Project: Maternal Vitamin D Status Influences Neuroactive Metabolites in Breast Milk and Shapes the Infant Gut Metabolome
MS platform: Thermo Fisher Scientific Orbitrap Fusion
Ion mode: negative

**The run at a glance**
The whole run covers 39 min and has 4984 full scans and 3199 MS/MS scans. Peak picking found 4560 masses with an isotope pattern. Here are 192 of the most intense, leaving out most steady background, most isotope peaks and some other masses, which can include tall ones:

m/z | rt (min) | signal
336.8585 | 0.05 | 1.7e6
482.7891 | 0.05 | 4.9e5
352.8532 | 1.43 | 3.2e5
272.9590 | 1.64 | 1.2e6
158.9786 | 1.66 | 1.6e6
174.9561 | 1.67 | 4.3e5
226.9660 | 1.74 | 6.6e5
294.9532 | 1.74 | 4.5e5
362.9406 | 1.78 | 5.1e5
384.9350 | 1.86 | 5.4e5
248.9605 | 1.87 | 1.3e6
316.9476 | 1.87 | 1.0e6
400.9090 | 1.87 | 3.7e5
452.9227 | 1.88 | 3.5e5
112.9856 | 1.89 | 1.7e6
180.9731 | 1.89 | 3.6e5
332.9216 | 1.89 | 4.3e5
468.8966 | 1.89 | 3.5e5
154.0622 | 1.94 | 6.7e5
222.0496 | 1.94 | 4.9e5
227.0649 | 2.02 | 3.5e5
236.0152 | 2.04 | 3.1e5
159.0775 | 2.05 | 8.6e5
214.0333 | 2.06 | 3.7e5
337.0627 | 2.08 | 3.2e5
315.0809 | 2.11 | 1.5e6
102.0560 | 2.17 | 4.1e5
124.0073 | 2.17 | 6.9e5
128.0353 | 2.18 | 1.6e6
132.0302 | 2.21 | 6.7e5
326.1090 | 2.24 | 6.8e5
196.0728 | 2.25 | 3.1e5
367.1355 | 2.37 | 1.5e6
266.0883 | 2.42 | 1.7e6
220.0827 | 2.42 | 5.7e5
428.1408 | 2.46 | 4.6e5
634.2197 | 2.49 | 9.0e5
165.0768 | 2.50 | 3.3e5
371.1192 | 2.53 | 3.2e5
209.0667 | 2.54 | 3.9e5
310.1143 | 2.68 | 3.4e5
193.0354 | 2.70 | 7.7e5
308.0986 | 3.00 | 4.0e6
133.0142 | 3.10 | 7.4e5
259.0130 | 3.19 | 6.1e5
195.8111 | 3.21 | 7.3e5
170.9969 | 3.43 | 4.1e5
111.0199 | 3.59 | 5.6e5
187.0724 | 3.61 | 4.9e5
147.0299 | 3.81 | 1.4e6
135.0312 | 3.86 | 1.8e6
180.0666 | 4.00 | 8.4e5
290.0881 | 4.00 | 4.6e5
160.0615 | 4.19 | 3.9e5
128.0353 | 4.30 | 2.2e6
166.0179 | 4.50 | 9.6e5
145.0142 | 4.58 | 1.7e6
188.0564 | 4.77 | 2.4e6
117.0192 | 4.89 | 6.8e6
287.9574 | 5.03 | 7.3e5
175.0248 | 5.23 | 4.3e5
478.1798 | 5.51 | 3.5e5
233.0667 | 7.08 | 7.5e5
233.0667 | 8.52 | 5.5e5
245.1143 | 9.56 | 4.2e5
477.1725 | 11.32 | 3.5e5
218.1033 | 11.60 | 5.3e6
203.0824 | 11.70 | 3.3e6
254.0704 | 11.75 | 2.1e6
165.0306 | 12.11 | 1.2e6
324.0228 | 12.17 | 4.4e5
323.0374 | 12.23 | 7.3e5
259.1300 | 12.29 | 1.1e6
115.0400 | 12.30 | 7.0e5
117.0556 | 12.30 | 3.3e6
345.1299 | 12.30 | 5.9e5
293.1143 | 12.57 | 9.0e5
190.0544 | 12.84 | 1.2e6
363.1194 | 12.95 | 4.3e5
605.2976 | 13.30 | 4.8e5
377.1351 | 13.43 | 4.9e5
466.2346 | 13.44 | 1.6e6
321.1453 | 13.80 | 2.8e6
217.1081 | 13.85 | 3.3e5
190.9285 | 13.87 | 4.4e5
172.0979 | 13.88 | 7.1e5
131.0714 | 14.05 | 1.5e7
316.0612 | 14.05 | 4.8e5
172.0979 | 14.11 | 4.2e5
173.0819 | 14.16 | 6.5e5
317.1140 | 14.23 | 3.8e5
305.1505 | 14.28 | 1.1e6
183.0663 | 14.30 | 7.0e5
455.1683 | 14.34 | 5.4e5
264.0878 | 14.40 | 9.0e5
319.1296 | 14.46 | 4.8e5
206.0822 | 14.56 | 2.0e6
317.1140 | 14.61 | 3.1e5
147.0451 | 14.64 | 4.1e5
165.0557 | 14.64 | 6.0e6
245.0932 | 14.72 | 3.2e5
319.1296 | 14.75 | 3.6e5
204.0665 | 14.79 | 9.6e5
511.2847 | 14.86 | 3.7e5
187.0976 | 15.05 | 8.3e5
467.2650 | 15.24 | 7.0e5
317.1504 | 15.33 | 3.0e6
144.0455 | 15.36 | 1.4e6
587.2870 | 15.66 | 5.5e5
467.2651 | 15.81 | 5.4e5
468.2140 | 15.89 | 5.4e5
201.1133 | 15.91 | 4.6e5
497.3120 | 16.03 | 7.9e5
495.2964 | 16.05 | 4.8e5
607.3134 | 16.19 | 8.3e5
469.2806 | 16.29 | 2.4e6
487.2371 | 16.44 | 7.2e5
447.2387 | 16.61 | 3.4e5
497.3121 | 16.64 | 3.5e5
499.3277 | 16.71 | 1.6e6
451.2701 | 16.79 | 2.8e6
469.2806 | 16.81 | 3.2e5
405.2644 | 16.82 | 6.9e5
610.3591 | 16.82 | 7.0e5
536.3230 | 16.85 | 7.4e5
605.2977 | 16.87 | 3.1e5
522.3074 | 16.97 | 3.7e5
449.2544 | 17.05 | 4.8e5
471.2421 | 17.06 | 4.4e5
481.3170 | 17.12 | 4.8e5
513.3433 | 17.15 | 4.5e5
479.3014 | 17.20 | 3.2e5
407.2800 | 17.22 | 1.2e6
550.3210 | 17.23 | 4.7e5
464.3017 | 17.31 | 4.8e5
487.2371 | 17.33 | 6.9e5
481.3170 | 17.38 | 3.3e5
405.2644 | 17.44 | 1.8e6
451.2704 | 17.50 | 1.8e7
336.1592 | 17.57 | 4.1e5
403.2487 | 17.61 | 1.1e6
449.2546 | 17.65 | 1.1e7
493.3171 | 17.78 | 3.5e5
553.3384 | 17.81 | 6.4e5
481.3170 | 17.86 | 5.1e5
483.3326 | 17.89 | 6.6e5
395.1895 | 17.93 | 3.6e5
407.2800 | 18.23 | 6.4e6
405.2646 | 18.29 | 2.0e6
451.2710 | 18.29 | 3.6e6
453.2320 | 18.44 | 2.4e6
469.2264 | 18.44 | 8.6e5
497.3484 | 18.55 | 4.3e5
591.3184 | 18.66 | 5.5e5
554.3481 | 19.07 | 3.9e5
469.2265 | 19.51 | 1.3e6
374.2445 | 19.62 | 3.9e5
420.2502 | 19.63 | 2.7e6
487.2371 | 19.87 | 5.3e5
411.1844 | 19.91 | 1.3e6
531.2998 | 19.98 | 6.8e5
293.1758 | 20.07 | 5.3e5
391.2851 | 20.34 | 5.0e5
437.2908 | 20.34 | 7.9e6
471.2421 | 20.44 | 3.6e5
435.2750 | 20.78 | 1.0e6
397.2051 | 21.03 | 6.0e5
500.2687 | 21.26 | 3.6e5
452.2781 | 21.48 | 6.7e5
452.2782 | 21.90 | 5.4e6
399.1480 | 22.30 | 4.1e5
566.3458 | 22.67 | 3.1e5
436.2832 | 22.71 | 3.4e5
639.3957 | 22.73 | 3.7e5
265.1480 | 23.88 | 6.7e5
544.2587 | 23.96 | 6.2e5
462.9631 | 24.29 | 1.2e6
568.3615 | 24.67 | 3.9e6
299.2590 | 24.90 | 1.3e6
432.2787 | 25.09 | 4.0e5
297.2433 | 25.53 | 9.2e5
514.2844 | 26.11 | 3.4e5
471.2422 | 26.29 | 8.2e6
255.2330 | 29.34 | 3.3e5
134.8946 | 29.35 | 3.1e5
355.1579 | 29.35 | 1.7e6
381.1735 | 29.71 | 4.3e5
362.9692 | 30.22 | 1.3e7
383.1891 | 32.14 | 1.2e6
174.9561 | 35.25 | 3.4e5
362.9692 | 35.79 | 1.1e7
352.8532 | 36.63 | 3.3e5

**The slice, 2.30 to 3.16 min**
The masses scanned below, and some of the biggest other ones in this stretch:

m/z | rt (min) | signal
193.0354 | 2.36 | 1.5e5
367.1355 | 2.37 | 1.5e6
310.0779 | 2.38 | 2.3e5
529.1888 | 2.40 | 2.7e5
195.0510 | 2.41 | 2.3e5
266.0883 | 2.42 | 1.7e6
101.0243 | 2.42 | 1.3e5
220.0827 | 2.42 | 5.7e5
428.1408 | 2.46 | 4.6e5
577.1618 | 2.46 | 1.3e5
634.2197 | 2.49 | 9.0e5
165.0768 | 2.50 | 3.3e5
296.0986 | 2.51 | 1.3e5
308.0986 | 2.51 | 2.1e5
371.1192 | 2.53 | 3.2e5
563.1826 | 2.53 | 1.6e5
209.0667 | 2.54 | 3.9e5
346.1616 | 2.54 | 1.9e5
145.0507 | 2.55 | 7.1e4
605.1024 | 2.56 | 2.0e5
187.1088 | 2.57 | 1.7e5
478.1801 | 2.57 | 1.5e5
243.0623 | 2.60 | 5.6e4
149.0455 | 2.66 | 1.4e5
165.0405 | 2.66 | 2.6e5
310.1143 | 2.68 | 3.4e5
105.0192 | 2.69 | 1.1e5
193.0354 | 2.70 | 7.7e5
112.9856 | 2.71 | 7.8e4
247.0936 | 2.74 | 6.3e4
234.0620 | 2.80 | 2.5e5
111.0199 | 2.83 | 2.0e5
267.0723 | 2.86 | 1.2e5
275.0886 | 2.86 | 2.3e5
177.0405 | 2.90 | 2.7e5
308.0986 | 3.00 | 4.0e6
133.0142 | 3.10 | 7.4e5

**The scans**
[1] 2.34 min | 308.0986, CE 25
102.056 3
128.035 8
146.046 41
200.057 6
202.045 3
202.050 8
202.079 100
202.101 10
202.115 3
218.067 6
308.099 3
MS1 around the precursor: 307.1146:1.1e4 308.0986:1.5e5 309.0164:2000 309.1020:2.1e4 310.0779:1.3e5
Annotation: Best ion formula, uncertain: C11H18NO9-. The call may need more than this one scan. Much of the strong signal is not assigned to this ion.

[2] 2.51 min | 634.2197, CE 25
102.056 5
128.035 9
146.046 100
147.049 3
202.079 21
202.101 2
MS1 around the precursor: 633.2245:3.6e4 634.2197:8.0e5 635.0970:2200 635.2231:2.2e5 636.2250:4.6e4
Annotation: Formula: undetermined. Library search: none.

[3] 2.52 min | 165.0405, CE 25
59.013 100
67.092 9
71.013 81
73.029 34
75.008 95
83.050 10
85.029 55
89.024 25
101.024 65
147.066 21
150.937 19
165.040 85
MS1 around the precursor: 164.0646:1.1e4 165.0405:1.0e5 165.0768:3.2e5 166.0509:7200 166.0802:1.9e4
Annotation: Best ion formula, uncertain: C5H9O6-. Confidence 0.76. The spectrum may be mixed.
Peak formulas, by exact mass: 165.040 = precursor | 101.024 = C4H5O3- | 89.024 = C3H5O3- | 85.029 = C4H5O2- | 75.008 = C2H3O3- | 73.029 = C3H5O2- | 71.013 = C3H3O2- | 59.013 = C2H3O2-

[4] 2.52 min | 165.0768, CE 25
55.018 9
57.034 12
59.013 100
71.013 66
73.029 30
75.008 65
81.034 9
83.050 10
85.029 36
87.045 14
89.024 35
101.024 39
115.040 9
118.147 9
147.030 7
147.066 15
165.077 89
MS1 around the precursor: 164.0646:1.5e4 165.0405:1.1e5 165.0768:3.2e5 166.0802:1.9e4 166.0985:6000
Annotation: Likely formula C6H14O5 ([M-H]-, ion C6H13O5-). A better scan would help confirm this. Confidence 0.93.
Peak formulas, by exact mass: 165.077 = precursor | 147.066 = C6H11O4- | 115.040 = C5H7O3- | 101.024 = C4H5O3- | 89.024 = C3H5O3- | 87.045 = C4H7O2- | 85.029 = C4H5O2- | 83.050 = C5H7O- | 81.034 = C5H5O- | 75.008 = C2H3O3- | 73.029 = C3H5O2- | 71.013 = C3H3O2- | 59.013 = C2H3O2- | 57.034 = C3H5O- | 55.018 = C3H3O-
Ranked candidates for C6H14O5 [M-H]-: Fucitol, CC(O)C(O)C(O)C(O)CO 43% | hexane-1,2,3,4,6-pentol, OCCC(O)C(O)C(O)CO 10% | hexane-1,1,4,5,6-pentol, OCC(O)C(O)CCC(O)O 4% | hexane-2,3,3,4,5-pentol, CC(O)C(O)C(O)(O)C(C)O 3% | other 40%

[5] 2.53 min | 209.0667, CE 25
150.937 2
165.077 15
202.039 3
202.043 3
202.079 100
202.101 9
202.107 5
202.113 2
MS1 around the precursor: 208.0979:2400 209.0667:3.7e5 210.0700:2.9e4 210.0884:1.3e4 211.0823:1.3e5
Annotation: The ion is C7H13O7-. Much of the strong signal is not assigned to this ion.

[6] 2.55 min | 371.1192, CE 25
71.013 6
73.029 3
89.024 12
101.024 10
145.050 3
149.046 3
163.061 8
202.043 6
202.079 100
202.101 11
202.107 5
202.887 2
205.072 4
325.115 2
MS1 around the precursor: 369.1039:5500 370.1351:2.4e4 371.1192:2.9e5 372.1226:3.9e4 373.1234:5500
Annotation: The ion is C13H23O12-. A better scan would help confirm this. Much of the strong signal is not assigned to this ion.

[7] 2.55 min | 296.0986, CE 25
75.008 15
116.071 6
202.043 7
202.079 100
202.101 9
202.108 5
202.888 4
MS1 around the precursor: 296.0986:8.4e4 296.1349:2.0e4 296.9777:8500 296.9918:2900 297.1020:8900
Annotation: Formula: undetermined. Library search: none.

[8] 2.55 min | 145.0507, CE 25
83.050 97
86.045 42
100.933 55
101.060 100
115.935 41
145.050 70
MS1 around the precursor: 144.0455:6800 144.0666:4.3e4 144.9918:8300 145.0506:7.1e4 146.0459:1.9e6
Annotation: The ion is C6H9O4-. Confidence 1.00.
Peak formulas, by exact mass: 145.050 = precursor | 101.060 = C5H9O2- | 83.050 = C5H7O-

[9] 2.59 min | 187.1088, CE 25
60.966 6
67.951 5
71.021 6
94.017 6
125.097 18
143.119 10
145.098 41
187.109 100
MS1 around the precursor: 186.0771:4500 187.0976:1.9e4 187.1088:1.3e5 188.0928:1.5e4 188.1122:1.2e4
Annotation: [M-H]- of C8H16N2O3; best candidate, uncertain: N-alpha-acetyllysine, CC(=O)NC(CCCCN)C(=O)O. Confidence 0.61. Class: Carboxylic acids and derivatives.
Peak formulas, by exact mass: 187.109 = precursor | 145.098 = C6H13N2O2- | 143.119 = C7H15N2O- | 94.017 = C4H2N2O-•
Ranked candidates for C8H16N2O3 [M-H]-: N-alpha-acetyllysine, CC(=O)NC(CCCCN)C(=O)O 61% | other 39%

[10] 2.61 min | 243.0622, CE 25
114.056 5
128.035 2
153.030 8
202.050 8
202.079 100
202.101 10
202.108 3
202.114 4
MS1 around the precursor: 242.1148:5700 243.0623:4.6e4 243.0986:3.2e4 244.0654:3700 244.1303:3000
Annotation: Formula: undetermined. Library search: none.

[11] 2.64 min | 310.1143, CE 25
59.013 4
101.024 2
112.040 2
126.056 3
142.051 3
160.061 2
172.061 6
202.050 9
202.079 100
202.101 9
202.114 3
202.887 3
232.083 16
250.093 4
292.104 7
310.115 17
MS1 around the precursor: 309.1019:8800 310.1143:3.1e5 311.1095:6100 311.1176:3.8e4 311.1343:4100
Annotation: Best ion formula, uncertain: C11H20NO9-. Much of the strong signal is not assigned to this ion.

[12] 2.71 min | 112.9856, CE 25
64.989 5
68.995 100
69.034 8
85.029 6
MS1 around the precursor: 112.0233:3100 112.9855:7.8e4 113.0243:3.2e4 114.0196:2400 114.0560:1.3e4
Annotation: [M-H]- of C2HF3O2; a weak lead is Trifluoroacetic acid, O=C(O)C(F)(F)F or something close to it. Confidence 0.52. Class: Carboxylic acids and derivatives.
Peak formulas, by exact mass: 68.995 = CF3-
Ranked candidates for C2HF3O2 [M-H]-: Trifluoroacetic acid, O=C(O)C(F)(F)F 49% | other 51%

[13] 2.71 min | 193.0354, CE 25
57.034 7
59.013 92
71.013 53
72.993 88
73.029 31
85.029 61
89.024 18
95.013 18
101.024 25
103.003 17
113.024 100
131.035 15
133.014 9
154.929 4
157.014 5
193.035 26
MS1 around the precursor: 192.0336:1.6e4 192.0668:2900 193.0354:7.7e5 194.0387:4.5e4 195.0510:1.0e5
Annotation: [M-H]- of C6H10O7; a weak lead is 2,3,4,5-tetrahydroxy-6-oxohexanoic acid, O=CC(O)C(O)C(O)C(O)C(=O)O or something close to it. Confidence 0.63.
Peak formulas, by exact mass: 193.035 = precursor | 157.014 = C6H5O5- | 133.014 = C4H5O5- | 131.035 = C5H7O4- | 113.024 = C5H5O3- | 103.003 = C3H3O4- | 101.024 = C4H5O3- | 95.013 = C5H3O2- | 89.024 = C3H5O3- | 85.029 = C4H5O2- | 73.029 = C3H5O2- | 72.993 = C2HO3- | 71.013 = C3H3O2- | 59.013 = C2H3O2- | 57.034 = C3H5O-

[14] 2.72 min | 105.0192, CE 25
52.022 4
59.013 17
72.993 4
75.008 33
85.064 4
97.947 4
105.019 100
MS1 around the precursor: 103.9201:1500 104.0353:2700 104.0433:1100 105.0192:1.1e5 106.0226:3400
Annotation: The ion is C3H5O4-. Confidence 1.00.
Peak formulas, by exact mass: 105.019 = precursor | 75.008 = C2H3O3- | 72.993 = C2HO3- | 59.013 = C2H3O2-

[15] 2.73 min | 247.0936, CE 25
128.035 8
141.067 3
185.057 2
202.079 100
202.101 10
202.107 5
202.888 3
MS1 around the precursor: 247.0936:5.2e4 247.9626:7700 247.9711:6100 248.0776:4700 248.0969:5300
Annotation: Best ion formula, uncertain: C9H15N2O6-. The call may need more than this one scan. Much of the strong signal is not assigned to this ion.

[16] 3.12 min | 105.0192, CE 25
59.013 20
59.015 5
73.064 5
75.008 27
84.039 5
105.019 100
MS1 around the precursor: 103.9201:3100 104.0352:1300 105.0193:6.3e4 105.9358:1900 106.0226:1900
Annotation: The ion is C3H5O4-. Confidence 1.00.
Peak formulas, by exact mass: 105.019 = precursor | 75.008 = C2H3O3- | 59.013 = C2H3O2-

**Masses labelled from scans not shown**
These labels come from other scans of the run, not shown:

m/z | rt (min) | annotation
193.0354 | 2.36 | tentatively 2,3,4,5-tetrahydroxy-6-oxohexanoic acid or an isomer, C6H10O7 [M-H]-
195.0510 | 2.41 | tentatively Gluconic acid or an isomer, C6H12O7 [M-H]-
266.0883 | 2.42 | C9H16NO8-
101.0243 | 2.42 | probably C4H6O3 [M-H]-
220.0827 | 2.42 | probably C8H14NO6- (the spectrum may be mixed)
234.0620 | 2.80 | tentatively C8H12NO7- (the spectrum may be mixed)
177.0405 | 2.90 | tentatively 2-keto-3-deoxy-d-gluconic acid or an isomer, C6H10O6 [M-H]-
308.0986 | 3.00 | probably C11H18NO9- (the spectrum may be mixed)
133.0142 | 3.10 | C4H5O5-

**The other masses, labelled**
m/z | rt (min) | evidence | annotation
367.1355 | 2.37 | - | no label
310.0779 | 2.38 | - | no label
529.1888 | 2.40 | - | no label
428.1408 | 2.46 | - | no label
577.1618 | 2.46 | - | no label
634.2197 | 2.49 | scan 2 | no label
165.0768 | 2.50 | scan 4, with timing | C6H13O5-, probably an in-source fragment of the molecule that gives 209.0667 (C7H13O7-)
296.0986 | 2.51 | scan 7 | no label
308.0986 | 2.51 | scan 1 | tentatively C11H18NO9- (the spectrum may be mixed)
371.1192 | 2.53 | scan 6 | probably C13H23O12- (the spectrum may be mixed)
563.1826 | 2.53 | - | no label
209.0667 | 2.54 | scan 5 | probably C7H13O7- (the spectrum may be mixed)
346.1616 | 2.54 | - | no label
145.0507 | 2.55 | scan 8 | C6H9O4-
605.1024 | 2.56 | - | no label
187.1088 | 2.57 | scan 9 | tentatively N-alpha-acetyllysine, C8H16N2O3 [M-H]-
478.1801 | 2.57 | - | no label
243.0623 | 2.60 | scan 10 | no label
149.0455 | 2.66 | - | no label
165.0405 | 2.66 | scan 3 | tentatively C5H9O6- (the spectrum may be mixed)
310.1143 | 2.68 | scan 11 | tentatively C11H20NO9- (the spectrum may be mixed)
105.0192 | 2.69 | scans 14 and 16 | C3H5O4-
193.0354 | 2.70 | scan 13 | tentatively 2,3,4,5-tetrahydroxy-6-oxohexanoic acid or an isomer, C6H10O7 [M-H]-
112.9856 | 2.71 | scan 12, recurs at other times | tentatively Trifluoroacetic acid or an isomer, C2HF3O2 [M-H]-, usually a lab contaminant (perhaps background, or a peak's tail)
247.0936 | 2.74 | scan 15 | tentatively C9H15N2O6- (the spectrum may be mixed)
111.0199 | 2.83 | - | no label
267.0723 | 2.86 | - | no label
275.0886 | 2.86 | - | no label